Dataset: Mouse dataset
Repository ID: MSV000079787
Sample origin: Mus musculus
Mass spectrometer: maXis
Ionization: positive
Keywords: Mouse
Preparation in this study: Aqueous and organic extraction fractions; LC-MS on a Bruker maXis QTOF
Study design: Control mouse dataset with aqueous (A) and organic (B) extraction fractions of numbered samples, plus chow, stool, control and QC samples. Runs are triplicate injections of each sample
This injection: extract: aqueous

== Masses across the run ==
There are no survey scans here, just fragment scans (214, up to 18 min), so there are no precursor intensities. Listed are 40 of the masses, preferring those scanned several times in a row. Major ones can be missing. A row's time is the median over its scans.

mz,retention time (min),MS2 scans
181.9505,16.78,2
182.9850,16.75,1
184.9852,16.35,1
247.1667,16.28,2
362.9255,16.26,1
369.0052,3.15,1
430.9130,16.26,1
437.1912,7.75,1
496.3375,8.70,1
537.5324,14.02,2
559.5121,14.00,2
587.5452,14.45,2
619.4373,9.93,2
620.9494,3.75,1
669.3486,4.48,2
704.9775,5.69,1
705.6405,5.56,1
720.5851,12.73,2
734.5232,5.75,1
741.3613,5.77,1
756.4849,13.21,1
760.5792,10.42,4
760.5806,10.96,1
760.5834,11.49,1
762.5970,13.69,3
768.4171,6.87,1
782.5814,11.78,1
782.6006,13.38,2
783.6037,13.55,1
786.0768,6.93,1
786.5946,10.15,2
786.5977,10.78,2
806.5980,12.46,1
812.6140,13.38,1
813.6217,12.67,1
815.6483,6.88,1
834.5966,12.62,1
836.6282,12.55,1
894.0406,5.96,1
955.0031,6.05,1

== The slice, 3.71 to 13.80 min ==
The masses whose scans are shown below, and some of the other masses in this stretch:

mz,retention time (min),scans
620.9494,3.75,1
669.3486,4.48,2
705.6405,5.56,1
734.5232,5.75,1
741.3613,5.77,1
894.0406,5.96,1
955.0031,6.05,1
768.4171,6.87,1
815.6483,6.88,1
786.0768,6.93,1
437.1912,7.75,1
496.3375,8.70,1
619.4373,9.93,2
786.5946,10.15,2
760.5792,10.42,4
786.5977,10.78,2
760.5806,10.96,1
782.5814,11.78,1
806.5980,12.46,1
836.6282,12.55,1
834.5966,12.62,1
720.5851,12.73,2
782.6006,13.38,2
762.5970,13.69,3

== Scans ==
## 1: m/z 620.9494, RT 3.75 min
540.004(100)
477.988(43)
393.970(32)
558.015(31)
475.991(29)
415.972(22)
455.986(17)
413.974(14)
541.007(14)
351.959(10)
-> Reads as inorganic or metal-containing ion.

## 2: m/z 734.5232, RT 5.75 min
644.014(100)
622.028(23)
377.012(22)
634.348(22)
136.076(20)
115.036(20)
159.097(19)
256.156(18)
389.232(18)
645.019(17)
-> Formula: undetermined. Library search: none.

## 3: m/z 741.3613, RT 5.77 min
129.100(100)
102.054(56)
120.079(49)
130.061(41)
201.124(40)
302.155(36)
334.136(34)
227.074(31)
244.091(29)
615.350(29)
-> Small ions: 102.054 C4H8NO2+. Formula: undetermined. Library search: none.

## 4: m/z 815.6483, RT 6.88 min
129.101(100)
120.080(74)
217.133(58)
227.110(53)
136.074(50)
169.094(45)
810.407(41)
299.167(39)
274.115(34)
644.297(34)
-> Small ions: 120.080 C8H10N+. Formula: undetermined. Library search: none.

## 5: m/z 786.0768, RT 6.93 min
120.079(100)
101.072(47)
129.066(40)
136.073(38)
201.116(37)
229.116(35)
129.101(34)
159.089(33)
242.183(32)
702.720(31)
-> Small ions: 101.072 C4H9N2O+. Formula: undetermined. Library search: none.

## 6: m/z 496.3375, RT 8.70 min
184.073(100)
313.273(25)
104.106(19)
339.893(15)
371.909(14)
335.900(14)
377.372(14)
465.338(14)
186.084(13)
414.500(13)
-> Fragments are those of a lysophosphatidylcholine. Mass fits LPC 16:0, C24H50NO7P, as [M+H]+. Branching and the place of the chain on the backbone are not determined.
Fragment ions: 104.106 C5H14NO+; 184.073 C5H15NO4P+; 313.273 C19H37O3+

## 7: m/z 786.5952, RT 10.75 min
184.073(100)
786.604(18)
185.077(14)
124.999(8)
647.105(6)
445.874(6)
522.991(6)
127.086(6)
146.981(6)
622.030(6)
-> Ion formula C44H85NO8P+; adduct and structure open.
Fragment ions: 124.999 C2H6O4P+; 184.073 C5H15NO4P+; 786.604 C44H85NO8P+ (precursor)

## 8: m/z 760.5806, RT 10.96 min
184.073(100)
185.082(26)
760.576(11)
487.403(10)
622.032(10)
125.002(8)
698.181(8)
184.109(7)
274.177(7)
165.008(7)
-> Level 3: PC 34:1 | C42H82NO8P | [M+H]+.
Fragment ions: 184.073 C5H15NO4P+; 184.109 C6H19NO3P+; 760.576 C42H83NO8P+ (precursor)

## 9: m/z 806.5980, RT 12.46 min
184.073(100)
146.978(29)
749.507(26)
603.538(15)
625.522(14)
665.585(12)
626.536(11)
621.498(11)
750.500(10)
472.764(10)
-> Precursor loses C6H12O6 to 626.536. Formula: undetermined. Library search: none.

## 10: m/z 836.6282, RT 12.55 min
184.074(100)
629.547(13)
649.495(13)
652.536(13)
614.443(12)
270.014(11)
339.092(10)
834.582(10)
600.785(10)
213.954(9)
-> Ion formula probably C47H92KNO6P+. Another ion of the same compound would help confirm this.

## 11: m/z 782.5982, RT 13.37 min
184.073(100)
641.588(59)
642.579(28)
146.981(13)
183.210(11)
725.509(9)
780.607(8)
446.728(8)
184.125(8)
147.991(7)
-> Ion formula probably C45H85NO7P+.
Fragment ions: 183.210 C13H27+; 184.073 C5H15NO4P+; 641.588 C43H77O3+; 642.579 C42H76NO3+

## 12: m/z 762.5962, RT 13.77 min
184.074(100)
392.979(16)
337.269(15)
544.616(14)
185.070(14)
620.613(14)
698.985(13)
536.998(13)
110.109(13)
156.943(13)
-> Level 3: PC 34:0 | C42H84NO8P | [M+H]+.

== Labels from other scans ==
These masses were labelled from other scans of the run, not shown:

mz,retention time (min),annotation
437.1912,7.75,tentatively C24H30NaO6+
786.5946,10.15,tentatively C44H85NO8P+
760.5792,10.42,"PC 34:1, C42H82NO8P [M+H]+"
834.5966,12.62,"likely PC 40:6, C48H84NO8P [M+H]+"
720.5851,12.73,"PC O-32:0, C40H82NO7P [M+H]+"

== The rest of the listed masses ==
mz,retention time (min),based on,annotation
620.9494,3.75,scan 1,probably an inorganic or metal-containing ion
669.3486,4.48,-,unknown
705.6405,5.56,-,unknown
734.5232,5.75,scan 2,unknown
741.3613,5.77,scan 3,unknown
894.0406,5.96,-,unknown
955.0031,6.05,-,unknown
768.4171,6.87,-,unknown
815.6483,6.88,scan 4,unknown
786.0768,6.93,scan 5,unknown
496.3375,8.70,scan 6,"LPC 16:0, C24H50NO7P [M+H]+"
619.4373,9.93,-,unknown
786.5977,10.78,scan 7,C44H85NO8P+
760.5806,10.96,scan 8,"PC 34:1, C42H82NO8P [M+H]+"
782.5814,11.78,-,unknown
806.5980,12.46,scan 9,unknown
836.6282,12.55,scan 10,tentatively C47H92KNO6P+
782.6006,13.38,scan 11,tentatively C45H85NO7P+
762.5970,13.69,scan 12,"PC 34:0, C42H84NO8P [M+H]+"